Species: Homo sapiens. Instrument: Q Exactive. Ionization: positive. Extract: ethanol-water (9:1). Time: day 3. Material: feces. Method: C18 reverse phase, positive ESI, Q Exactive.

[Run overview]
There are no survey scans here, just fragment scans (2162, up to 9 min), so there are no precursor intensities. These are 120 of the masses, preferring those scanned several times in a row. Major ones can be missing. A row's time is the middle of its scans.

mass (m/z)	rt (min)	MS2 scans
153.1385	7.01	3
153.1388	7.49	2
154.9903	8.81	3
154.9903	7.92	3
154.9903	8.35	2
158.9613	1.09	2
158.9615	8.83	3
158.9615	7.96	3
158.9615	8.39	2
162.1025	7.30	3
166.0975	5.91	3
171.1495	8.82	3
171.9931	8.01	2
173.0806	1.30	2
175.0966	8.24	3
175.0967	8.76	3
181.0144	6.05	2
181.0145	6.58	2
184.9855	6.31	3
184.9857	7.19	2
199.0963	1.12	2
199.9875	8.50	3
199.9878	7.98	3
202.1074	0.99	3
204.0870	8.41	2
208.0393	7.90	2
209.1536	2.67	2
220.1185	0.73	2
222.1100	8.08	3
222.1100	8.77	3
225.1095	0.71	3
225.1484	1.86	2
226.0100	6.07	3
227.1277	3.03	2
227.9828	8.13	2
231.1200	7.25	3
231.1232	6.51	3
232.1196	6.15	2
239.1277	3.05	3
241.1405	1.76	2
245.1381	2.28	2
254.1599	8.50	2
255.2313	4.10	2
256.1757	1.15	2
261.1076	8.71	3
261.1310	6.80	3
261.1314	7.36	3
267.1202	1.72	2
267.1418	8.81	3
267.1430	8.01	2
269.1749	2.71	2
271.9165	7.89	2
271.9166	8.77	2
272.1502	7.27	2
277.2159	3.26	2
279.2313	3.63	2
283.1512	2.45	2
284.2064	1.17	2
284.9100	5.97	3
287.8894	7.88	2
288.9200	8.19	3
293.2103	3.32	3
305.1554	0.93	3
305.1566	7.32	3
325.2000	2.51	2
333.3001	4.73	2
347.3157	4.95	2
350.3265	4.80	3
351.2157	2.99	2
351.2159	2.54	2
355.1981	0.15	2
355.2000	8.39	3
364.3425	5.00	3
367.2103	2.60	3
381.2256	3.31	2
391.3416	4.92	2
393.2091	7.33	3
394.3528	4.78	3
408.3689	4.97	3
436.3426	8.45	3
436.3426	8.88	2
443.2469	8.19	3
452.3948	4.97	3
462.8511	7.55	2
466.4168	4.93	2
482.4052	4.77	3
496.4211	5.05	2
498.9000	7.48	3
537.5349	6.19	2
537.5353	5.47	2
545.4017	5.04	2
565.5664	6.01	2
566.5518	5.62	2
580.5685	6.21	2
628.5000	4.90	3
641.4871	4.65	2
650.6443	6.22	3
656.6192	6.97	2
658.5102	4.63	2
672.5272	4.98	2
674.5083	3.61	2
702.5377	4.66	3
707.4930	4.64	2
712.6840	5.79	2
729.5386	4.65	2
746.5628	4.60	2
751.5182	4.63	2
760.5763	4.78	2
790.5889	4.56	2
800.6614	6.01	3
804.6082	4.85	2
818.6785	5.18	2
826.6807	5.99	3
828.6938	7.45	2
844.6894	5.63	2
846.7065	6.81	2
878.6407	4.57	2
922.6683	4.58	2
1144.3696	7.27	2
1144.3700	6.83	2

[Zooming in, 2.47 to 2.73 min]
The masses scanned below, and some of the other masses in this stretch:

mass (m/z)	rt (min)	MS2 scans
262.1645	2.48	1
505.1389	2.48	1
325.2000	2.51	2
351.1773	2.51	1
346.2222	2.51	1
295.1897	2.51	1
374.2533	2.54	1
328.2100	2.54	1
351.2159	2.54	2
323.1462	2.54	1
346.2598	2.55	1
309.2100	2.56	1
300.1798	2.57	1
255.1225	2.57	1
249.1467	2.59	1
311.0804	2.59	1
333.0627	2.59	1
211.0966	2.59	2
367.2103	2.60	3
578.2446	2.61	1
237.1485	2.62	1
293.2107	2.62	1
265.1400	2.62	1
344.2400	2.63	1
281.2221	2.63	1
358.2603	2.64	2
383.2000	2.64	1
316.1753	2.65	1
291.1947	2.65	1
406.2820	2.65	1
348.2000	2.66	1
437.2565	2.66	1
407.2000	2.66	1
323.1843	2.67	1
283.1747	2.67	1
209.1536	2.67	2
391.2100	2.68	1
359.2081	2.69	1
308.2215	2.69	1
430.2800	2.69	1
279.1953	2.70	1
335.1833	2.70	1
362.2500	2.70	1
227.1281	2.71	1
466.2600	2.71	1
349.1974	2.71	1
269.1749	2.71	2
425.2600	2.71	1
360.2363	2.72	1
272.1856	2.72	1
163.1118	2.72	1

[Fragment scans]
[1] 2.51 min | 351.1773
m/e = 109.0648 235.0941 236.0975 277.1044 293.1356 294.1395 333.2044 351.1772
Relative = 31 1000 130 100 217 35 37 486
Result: C17H28NaO6+; most likely C17H28O6 as [M+Na]+. No structure assigned. Estimated probability 0.89.
Peak assignments: 351.1772: precursor; 293.1356: C14H22NaO5+; 277.1044: C13H18NaO5+; 235.0941: C11H16NaO4+

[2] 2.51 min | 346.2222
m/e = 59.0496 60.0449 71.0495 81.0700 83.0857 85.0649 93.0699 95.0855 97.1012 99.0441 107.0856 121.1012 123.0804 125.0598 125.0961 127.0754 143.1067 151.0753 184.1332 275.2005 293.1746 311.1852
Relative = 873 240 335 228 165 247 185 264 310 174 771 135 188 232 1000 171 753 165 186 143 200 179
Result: Comes out with scan 1, and together they fit one molecule, C17H28O6, as [M+Na]+ there and [M+NH4]+ here. That would make the ion C17H32NO6+.
Peak assignments: 311.1852: C17H27O5+; 293.1746: C17H25O4+; 184.1332: C10H18NO2+; 151.0753: C9H11O2+; 143.1067: C8H15O2+; 127.0754: C7H11O2+; 125.0961: C8H13O+; 125.0598: C7H9O2+; 123.0804: C8H11O+; 121.1012: C9H13+; 107.0856: C8H11+; 99.0441: C5H7O2+; 97.1012: C7H13+; 95.0855: C7H11+; 93.0699: C7H9+; 85.0649: C5H9O+; 83.0857: C6H11+; 81.0700: C6H9+; 71.0495: C4H7O+; 59.0496: C3H7O+

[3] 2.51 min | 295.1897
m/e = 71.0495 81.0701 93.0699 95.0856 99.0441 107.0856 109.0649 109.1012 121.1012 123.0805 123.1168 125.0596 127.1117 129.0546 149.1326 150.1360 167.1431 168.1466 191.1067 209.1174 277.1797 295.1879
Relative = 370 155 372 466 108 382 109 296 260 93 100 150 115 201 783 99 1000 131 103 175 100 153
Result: C17H27O4+; most likely C17H26O4 as [M+H]+. No structure assigned. Estimated probability 0.75.
Peak assignments: 295.1879: precursor; 277.1797: C17H25O3+; 209.1174: C12H17O3+; 191.1067: C12H15O2+; 167.1431: C11H19O+; 149.1326: C11H17+; 129.0546: C6H9O3+; 127.1117: C8H15O+; 125.0596: C7H9O2+; 123.1168: C9H15+; 123.0805: C8H11O+; 121.1012: C9H13+; 109.1012: C8H13+; 109.0649: C7H9O+; 107.0856: C8H11+; 99.0441: C5H7O2+; 95.0856: C7H11+; 93.0699: C7H9+; 81.0701: C6H9+; 71.0495: C4H7O+

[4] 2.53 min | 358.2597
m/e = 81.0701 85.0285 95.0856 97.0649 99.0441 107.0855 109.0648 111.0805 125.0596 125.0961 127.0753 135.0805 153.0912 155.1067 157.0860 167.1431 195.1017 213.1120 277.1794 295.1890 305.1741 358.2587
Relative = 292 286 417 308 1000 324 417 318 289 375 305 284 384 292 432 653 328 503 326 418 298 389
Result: C19H36NO5+; most likely C19H32O5 as [M+NH4]+. No structure assigned. Estimated probability 0.75.
Peak assignments: 358.2587: precursor; 295.1890: C17H27O4+; 277.1794: C17H25O3+; 213.1120: C11H17O4+; 195.1017: C11H15O3+; 167.1431: C11H19O+; 157.0860: C8H13O3+; 155.1067: C9H15O2+; 153.0912: C9H13O2+; 135.0805: C9H11O+; 127.0753: C7H11O2+; 125.0961: C8H13O+; 125.0596: C7H9O2+; 111.0805: C7H11O+; 109.0648: C7H9O+; 107.0855: C8H11+; 99.0441: C5H7O2+; 97.0649: C6H9O+; 95.0856: C7H11+; 85.0285: C4H5O2+; 81.0701: C6H9+

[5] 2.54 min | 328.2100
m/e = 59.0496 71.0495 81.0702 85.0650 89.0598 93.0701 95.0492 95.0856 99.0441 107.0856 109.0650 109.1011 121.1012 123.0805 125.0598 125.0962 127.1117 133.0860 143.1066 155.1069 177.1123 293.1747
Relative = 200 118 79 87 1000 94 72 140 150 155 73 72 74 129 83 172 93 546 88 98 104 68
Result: Best ion formula, uncertain: C17H30NO5+. This scan alone may not settle the call. Estimated probability 0.80.
Peak assignments: 293.1747: C17H25O4+; 155.1069: C9H15O2+; 143.1066: C8H15O2+; 127.1117: C8H15O+; 125.0962: C8H13O+; 125.0598: C7H9O2+; 123.0805: C8H11O+; 121.1012: C9H13+; 109.1011: C8H13+; 109.0650: C7H9O+; 107.0856: C8H11+; 99.0441: C5H7O2+; 95.0856: C7H11+; 95.0492: C6H7O+; 93.0701: C7H9+; 85.0650: C5H9O+; 81.0702: C6H9+; 71.0495: C4H7O+; 59.0496: C3H7O+

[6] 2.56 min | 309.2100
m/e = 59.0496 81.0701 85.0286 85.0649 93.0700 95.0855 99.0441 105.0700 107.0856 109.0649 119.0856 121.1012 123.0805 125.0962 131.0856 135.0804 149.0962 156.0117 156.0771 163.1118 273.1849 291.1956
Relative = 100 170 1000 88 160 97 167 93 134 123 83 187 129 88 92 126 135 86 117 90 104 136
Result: Fragments with one fitting formula: 131.0856 C10H11+, 121.1012 C9H13+, 119.0856 C9H11+, 107.0856 C8H11+, 105.0700 C8H9+, 95.0855 C7H11+, 93.0700 C7H9+, 85.0286 C4H5O2+, 81.0701 C6H9+, 59.0496 C3H7O+. Formula: undetermined. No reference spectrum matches.

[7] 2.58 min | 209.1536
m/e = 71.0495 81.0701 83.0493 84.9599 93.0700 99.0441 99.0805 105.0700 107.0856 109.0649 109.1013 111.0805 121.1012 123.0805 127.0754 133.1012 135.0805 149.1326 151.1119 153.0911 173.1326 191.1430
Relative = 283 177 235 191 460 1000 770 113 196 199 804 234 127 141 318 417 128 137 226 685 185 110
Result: C13H21O2+; most likely C13H20O2 as [M+H]+. No structure assigned. Estimated probability 0.82.
Peak assignments: 191.1430: C13H19O+; 173.1326: C13H17+; 153.0911: C9H13O2+; 151.1119: C10H15O+; 149.1326: C11H17+; 135.0805: C9H11O+; 133.1012: C10H13+; 127.0754: C7H11O2+; 123.0805: C8H11O+; 121.1012: C9H13+; 111.0805: C7H11O+; 109.1013: C8H13+; 109.0649: C7H9O+; 107.0856: C8H11+; 105.0700: C8H9+; 99.0805: C6H11O+; 99.0441: C5H7O2+; 93.0700: C7H9+; 83.0493: C5H7O+; 81.0701: C6H9+; 71.0495: C4H7O+

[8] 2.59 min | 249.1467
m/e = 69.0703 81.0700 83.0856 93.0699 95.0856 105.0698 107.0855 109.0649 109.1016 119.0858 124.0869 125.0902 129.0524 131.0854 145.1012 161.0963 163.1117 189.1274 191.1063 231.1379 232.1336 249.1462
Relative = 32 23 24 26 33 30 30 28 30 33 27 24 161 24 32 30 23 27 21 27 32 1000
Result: Fragments with one fitting formula: 145.1012 C11H13+, 131.0854 C10H11+, 109.1016 C8H13+, 107.0855 C8H11+, 105.0698 C8H9+, 95.0856 C7H11+, 93.0699 C7H9+, 83.0856 C6H11+, 81.0700 C6H9+, 69.0703 C5H9+. Formula: undetermined. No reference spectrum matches.

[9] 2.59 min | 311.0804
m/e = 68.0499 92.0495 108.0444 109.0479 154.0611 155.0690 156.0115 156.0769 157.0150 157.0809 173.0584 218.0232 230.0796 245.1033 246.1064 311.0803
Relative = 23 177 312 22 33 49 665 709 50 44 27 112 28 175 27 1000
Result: Level 2: Sulfadimethoxine | C12H14N4O4S | [M+H]+ | COc1cc(NS(=O)(=O)c2ccc(N)cc2)nc(OC)n1 Ambiguous: Sulfadoxine (COc1ncnc(NS(=O)(=O)c2ccc(N)cc2)c1OC) fits too. Belongs to Benzenoids / Benzene and substituted derivatives.
Peak assignments: 311.0803: precursor; 245.1033: C12H13N4O2+; 218.0232: C6H8N3O4S+; 156.0769: C6H10N3O2+; 156.0115: C6H6NO2S+; 154.0611: C6H8N3O2+; 108.0444: C6H6NO+; 92.0495: C6H6N+

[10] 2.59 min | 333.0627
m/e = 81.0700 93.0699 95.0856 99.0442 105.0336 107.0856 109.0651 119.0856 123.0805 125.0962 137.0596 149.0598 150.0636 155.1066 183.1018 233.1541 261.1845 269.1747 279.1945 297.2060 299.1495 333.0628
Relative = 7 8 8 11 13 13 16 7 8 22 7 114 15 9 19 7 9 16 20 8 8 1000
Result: Appears at about the same time as scan 9, and together they fit one molecule, C12H14N4O4S, as [M+H]+ there and [M+Na]+ here. Tentatively Sulfadimethoxine, COc1cc(NS(=O)(=O)c2ccc(N)cc2)nc(OC)n1 (C12H14N4O4S, [M+Na]+). Estimated probability 0.54. Class: Benzene and substituted derivatives. This ion alone may not settle the call.
Peak assignments: 333.0628: precursor; 149.0598: C9H9O2+; 137.0596: C8H9O2+; 125.0962: C8H13O+; 123.0805: C8H11O+; 119.0856: C9H11+; 109.0651: C7H9O+; 107.0856: C8H11+; 105.0336: C7H5O+; 99.0442: C5H7O2+; 95.0856: C7H11+; 93.0699: C7H9+; 81.0700: C6H9+

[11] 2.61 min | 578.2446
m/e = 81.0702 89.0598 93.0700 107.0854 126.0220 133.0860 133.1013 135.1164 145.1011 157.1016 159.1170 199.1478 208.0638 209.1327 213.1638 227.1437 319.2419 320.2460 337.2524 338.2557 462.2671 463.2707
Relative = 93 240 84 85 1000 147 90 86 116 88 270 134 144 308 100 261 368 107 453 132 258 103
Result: [M+H-H2O]+ of C26H45NO10S2; a weak lead is 3-Sulfocholyltaurine, CC(CCC(=O)NCCS(=O)(=O)O)C1CCC2C3C(O)CC4CC(OS(=O)(=O)O)CCC4(C)C3CC(O)C12C or something close to it. Estimated probability 0.52. Class: Steroids and steroid derivatives.
Candidates, with the chance of each: 3-Sulfocholyltaurine, CC(CCC(=O)NCCS(=O)(=O)O)C1CCC2C3C(O)CC4CC(OS(=O)(=O)O)CCC4(C)C3CC(O)C12C as [M+H-H2O]+: 0.20; CC(CCC(=O)NCCS(=O)(=O)O)C1CCC2C3C(OS(=O)(=O)O)CC4CC(O)CCC4(C)C3CC(O)C12C as [M+H-H2O]+: 0.07; CC(CCC(=O)NCCS(=O)(=O)O)C1CCC2C3C(O)C=C4CC(OS(=O)(=O)O)CCC4(C)C3CCC12C as [M+H]+: 0.06; other: 0.67
Peak assignments: 462.2671: C22H40NO9+; 337.2524: C24H33O+; 319.2419: C24H31+; 227.1437: C16H19O+; 213.1638: C16H21+; 209.1327: C16H17+; 208.0638: C7H14NO4S+; 199.1478: C15H19+; 159.1170: C12H15+; 157.1016: C12H13+; 145.1011: C11H13+; 135.1164: C10H15+; 133.1013: C10H13+; 133.0860: C6H13O3+; 126.0220: C2H8NO3S+; 107.0854: C8H11+; 93.0700: C7H9+; 89.0598: C4H9O2+; 81.0702: C6H9+

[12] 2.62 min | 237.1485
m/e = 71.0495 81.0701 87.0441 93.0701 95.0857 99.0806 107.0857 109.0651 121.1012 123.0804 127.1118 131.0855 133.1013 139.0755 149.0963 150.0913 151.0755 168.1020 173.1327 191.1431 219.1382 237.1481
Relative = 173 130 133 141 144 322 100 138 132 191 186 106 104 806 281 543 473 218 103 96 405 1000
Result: C14H21O3+; most likely C14H20O3 as [M+H]+. No structure assigned. Estimated probability 0.85.
Peak assignments: 237.1481: precursor; 219.1382: C14H19O2+; 191.1431: C13H19O+; 173.1327: C13H17+; 151.0755: C9H11O2+; 149.0963: C10H13O+; 139.0755: C8H11O2+; 133.1013: C10H13+; 131.0855: C10H11+; 127.1118: C8H15O+; 123.0804: C8H11O+; 121.1012: C9H13+; 109.0651: C7H9O+; 107.0857: C8H11+; 99.0806: C6H11O+; 95.0857: C7H11+; 93.0701: C7H9+; 87.0441: C4H7O2+; 81.0701: C6H9+; 71.0495: C4H7O+

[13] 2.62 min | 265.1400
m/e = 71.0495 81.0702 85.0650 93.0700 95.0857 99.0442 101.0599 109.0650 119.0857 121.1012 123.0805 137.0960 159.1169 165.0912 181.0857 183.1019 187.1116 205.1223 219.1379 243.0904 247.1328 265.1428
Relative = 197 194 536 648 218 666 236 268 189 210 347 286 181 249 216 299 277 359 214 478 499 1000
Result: Fragments with one fitting formula: 121.1012 C9H13+, 95.0857 C7H11+, 93.0700 C7H9+, 81.0702 C6H9+. Candidate ion formulas, none certain: C10H21N2O6+ 0.25. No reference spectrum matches.

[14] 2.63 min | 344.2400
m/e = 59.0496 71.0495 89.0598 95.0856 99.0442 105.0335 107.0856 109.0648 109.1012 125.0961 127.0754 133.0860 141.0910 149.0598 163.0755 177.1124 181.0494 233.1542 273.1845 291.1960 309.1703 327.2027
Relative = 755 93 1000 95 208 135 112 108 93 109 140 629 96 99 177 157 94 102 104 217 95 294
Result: C18H34NO5+; most likely C18H30O5 as [M+NH4]+. No structure assigned. This scan alone may not settle the call. Estimated probability 0.81.
Peak assignments: 291.1960: C18H27O3+; 273.1845: C18H25O2+; 233.1542: C15H21O2+; 181.0494: C9H9O4+; 163.0755: C10H11O2+; 149.0598: C9H9O2+; 141.0910: C8H13O2+; 127.0754: C7H11O2+; 125.0961: C8H13O+; 109.1012: C8H13+; 109.0648: C7H9O+; 107.0856: C8H11+; 105.0335: C7H5O+; 99.0442: C5H7O2+; 95.0856: C7H11+; 71.0495: C4H7O+; 59.0496: C3H7O+

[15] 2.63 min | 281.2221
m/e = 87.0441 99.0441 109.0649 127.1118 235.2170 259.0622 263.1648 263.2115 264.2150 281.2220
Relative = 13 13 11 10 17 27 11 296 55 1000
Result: C16H29N2O2+; most likely C16H28N2O2 as [M+H]+. No structure assigned. Estimated probability 0.75.
Peak assignments: 281.2220: precursor; 263.2115: C16H27N2O+; 235.2170: C15H27N2+; 99.0441: C5H7O2+; 87.0441: C4H7O2+

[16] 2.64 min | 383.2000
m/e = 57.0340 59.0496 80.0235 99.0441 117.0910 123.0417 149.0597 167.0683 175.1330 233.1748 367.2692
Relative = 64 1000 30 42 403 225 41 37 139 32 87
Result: Fragments with one fitting formula: 59.0496 C3H7O+, 57.0340 C3H5O+. Formula: undetermined. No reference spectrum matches.

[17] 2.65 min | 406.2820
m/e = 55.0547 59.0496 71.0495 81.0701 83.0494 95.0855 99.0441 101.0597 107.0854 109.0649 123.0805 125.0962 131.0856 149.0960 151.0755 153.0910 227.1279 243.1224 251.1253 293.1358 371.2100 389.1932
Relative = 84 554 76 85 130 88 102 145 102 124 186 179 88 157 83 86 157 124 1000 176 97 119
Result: C20H40NO7+; most likely C20H36O7 as [M+NH4]+. No structure assigned. This scan alone may not settle the call. Estimated probability 0.71.
Peak assignments: 153.0910: C9H13O2+; 151.0755: C9H11O2+; 149.0960: C10H13O+; 131.0856: C10H11+; 125.0962: C8H13O+; 123.0805: C8H11O+; 109.0649: C7H9O+; 107.0854: C8H11+; 101.0597: C5H9O2+; 99.0441: C5H7O2+; 95.0855: C7H11+; 83.0494: C5H7O+; 81.0701: C6H9+; 71.0495: C4H7O+; 59.0496: C3H7O+; 55.0547: C4H7+

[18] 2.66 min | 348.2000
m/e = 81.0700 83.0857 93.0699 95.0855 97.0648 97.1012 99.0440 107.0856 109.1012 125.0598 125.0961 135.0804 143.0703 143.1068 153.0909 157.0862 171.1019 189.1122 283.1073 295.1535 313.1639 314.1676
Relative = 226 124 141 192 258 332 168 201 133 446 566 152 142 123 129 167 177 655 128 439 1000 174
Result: C16H30NO7+; most likely C16H26O7 as [M+NH4]+. No structure assigned. Estimated probability 0.83.
Candidates for C16H26O7 [M+NH4]+, with the chance of each: O=C(O)CCCCCCCC(=O)OC(=O)CCCCCC(=O)O (in silico): 0.11; other: 0.89
Peak assignments: 313.1639: C16H25O6+; 295.1535: C16H23O5+; 189.1122: C9H17O4+; 171.1019: C9H15O3+; 157.0862: C8H13O3+; 153.0909: C9H13O2+; 143.1068: C8H15O2+; 143.0703: C7H11O3+; 135.0804: C9H11O+; 125.0961: C8H13O+; 125.0598: C7H9O2+; 109.1012: C8H13+; 107.0856: C8H11+; 99.0440: C5H7O2+; 97.1012: C7H13+; 97.0648: C6H9O+; 95.0855: C7H11+; 93.0699: C7H9+; 83.0857: C6H11+; 81.0700: C6H9+

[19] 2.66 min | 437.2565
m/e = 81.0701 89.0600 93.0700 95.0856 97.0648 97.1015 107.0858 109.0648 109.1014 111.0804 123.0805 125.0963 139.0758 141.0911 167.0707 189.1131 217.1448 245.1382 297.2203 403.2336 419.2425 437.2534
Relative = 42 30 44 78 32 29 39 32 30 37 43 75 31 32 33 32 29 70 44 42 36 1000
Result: Best ion formula, uncertain: C24H38NO4S+. What was isolated is the M+1 isotope of that ion. Estimated probability 0.56.

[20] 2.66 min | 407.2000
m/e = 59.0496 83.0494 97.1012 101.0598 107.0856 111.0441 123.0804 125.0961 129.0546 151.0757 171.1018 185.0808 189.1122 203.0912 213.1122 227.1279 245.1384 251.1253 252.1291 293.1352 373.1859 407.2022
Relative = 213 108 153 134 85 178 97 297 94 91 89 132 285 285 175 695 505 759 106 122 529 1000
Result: Fragments with one fitting formula: 107.0856 C8H11+, 97.1012 C7H13+, 59.0496 C3H7O+. Formula: undetermined. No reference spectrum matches.

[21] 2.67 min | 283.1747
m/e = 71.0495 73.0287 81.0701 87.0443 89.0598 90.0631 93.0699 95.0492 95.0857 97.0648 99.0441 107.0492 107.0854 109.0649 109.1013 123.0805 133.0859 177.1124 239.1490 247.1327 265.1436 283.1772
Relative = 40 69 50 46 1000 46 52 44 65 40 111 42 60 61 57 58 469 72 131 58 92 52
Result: [M+H]+ of C12H26O7, probably Hexaethylene glycol, OCCOCCOCCOCCOCCOCCO. Estimated probability 0.78.
Candidates for C12H26O7 [M+H]+, with the chance of each: Hexaethylene glycol, OCCOCCOCCOCCOCCOCCO: 0.78; other: 0.22
Peak assignments: 283.1772: precursor; 239.1490: C10H23O6+; 177.1124: C8H17O4+ (piece *CCOCCOCCOCCO); 133.0859: C6H13O3+ (piece *CCOCCOCCO); 123.0805: C8H11O+; 109.1013: C8H13+; 109.0649: C7H9O+; 107.0854: C8H11+; 107.0492: C7H7O+; 99.0441: C5H7O2+; 97.0648: C6H9O+; 95.0857: C7H11+; 95.0492: C6H7O+; 93.0699: C7H9+; 89.0598: C4H9O2+ (piece *CCOCCO); 87.0443: C4H7O2+; 81.0701: C6H9+; 73.0287: C3H5O2+

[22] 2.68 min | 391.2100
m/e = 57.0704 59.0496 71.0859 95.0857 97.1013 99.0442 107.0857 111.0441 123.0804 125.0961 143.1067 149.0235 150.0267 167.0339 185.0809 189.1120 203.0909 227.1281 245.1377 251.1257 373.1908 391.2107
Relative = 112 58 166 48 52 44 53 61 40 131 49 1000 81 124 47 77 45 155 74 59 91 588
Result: C22H31O6+; most likely C22H30O6 as [M+H]+. No structure assigned. This scan alone may not settle the call. Estimated probability 0.74.
Peak assignments: 391.2107: precursor; 245.1377: C12H21O5+; 227.1281: C12H19O4+; 203.0909: C9H15O5+; 189.1120: C9H17O4+; 185.0809: C9H13O4+; 167.0339: C8H7O4+; 149.0235: C8H5O3+; 143.1067: C8H15O2+; 125.0961: C8H13O+; 123.0804: C8H11O+; 111.0441: C6H7O2+; 107.0857: C8H11+; 99.0442: C5H7O2+; 97.1013: C7H13+; 95.0857: C7H11+; 71.0859: C5H11+; 59.0496: C3H7O+; 57.0704: C4H9+

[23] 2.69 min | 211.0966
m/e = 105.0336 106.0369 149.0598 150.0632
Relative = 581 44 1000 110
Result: [M+H]+ of C11H14O4; a weak lead is 2-(2-Hydroxyethoxy)ethyl benzoate, O=C(OCCOCCO)c1ccccc1 or something close to it. Estimated probability 0.52. Class: Benzene and substituted derivatives.
Candidates for C11H14O4 [M+H]+, with the chance of each: 2-(2-Hydroxyethoxy)ethyl benzoate, O=C(OCCOCCO)c1ccccc1: 0.44; other: 0.56
Peak assignments: 149.0598: C9H9O2+; 105.0336: C7H5O+

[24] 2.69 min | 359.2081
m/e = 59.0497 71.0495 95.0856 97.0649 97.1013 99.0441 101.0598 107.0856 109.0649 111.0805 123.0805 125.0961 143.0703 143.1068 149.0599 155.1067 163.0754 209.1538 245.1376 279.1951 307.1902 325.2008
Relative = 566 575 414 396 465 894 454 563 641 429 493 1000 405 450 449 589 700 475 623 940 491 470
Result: C18H31O7+; most likely C18H30O7 as [M+H]+. No structure assigned. This scan alone may not settle the call. Estimated probability 0.74.
Peak assignments: 279.1951: C17H27O3+; 245.1376: C12H21O5+; 209.1538: C13H21O2+; 163.0754: C10H11O2+; 155.1067: C9H15O2+; 149.0599: C9H9O2+; 143.1068: C8H15O2+; 143.0703: C7H11O3+; 125.0961: C8H13O+; 123.0805: C8H11O+; 111.0805: C7H11O+; 109.0649: C7H9O+; 107.0856: C8H11+; 101.0598: C5H9O2+; 99.0441: C5H7O2+; 97.1013: C7H13+; 97.0649: C6H9O+; 95.0856: C7H11+; 71.0495: C4H7O+; 59.0497: C3H7O+

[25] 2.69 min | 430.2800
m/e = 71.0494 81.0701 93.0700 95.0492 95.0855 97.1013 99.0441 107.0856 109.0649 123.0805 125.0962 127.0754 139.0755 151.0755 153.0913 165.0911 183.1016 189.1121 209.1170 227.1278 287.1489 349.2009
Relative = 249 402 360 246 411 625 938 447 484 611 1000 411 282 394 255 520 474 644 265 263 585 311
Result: C22H40NO7+; most likely C22H36O7 as [M+NH4]+. No structure assigned. Estimated probability 0.89.
Peak assignments: 349.2009: C20H29O5+; 287.1489: C14H23O6+; 227.1278: C12H19O4+; 209.1170: C12H17O3+; 189.1121: C9H17O4+; 183.1016: C10H15O3+; 165.0911: C10H13O2+; 153.0913: C9H13O2+; 151.0755: C9H11O2+; 139.0755: C8H11O2+; 127.0754: C7H11O2+; 125.0962: C8H13O+; 123.0805: C8H11O+; 109.0649: C7H9O+; 107.0856: C8H11+; 99.0441: C5H7O2+; 97.1013: C7H13+; 95.0855: C7H11+; 95.0492: C6H7O+; 93.0700: C7H9+; 81.0701: C6H9+; 71.0494: C4H7O+

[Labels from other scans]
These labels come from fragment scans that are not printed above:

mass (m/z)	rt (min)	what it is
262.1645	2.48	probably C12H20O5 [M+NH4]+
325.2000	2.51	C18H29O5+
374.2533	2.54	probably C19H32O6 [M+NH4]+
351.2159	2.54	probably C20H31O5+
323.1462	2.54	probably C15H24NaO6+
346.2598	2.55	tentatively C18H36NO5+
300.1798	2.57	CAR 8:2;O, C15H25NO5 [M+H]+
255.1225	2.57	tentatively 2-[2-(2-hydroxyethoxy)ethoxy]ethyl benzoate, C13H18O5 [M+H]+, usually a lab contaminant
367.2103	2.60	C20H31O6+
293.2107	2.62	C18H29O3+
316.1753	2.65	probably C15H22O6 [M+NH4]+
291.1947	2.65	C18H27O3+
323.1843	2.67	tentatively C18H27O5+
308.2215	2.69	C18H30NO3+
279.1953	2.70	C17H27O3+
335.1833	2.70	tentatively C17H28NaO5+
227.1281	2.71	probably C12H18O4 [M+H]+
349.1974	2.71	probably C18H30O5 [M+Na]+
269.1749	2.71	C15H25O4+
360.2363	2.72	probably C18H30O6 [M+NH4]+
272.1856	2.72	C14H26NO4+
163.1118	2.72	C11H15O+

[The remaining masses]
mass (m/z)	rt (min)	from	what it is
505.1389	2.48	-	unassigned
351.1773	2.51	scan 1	probably C17H28O6 [M+Na]+
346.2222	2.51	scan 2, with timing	probably [M+NH4]+ of the molecule that gives 351.1773 (C17H28O6)
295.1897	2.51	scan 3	probably C17H26O4 [M+H]+
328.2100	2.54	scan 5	tentatively C17H30NO5+
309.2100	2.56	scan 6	unassigned
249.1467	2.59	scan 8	unassigned
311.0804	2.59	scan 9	putatively Sulfadimethoxine or an isomer, C12H14N4O4S [M+H]+, often an added standard
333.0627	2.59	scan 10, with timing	probably [M+Na]+ of the molecule that gives 311.0804 (putatively Sulfadimethoxine or an isomer), often an added standard
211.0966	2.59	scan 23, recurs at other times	tentatively 2-(2-Hydroxyethoxy)ethyl benzoate or an isomer, C11H14O4 [M+H]+, usually a lab contaminant (perhaps background, or a peak's tail)
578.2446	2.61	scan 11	tentatively 3-Sulfocholyltaurine or an isomer, C26H45NO10S2 [M+H-H2O]+
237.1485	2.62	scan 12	probably C14H20O3 [M+H]+
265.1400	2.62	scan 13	unassigned
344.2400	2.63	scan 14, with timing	probably [M+NH4]+ of the molecule that gives 349.1974 (C18H30O5)
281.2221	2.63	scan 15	probably C16H28N2O2 [M+H]+
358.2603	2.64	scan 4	probably C19H32O5 [M+NH4]+
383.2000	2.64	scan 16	unassigned
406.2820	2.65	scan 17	probably C20H36O7 [M+NH4]+
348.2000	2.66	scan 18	probably C16H26O7 [M+NH4]+
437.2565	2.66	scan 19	perhaps an isotope peak of C24H38NO4S+
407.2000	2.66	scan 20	unassigned
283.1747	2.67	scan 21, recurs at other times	likely Hexaethylene glycol, C12H26O7 [M+H]+, usually a lab contaminant (perhaps background, or a peak's tail)
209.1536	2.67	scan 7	probably C13H20O2 [M+H]+
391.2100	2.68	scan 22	probably C22H30O6 [M+H]+
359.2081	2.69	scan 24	probably C18H30O7 [M+H]+
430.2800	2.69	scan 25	probably C22H36O7 [M+NH4]+
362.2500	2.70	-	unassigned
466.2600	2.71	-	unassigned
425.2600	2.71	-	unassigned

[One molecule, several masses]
- At 2.51 min, 2 masses probably come from one molecule, C17H28O6: 351.1773 [M+Na]+ and 346.2222 [M+NH4]+.
- At 2.59 min, 2 masses probably come from one molecule, putatively Sulfadimethoxine or an isomer (C12H14N4O4S), often an added standard: 311.0804 [M+H]+ and 333.0627 [M+Na]+.
- At 2.71 min, 2 masses probably come from one molecule, C18H30O5: 349.1974 [M+Na]+ and 344.2400 [M+NH4]+.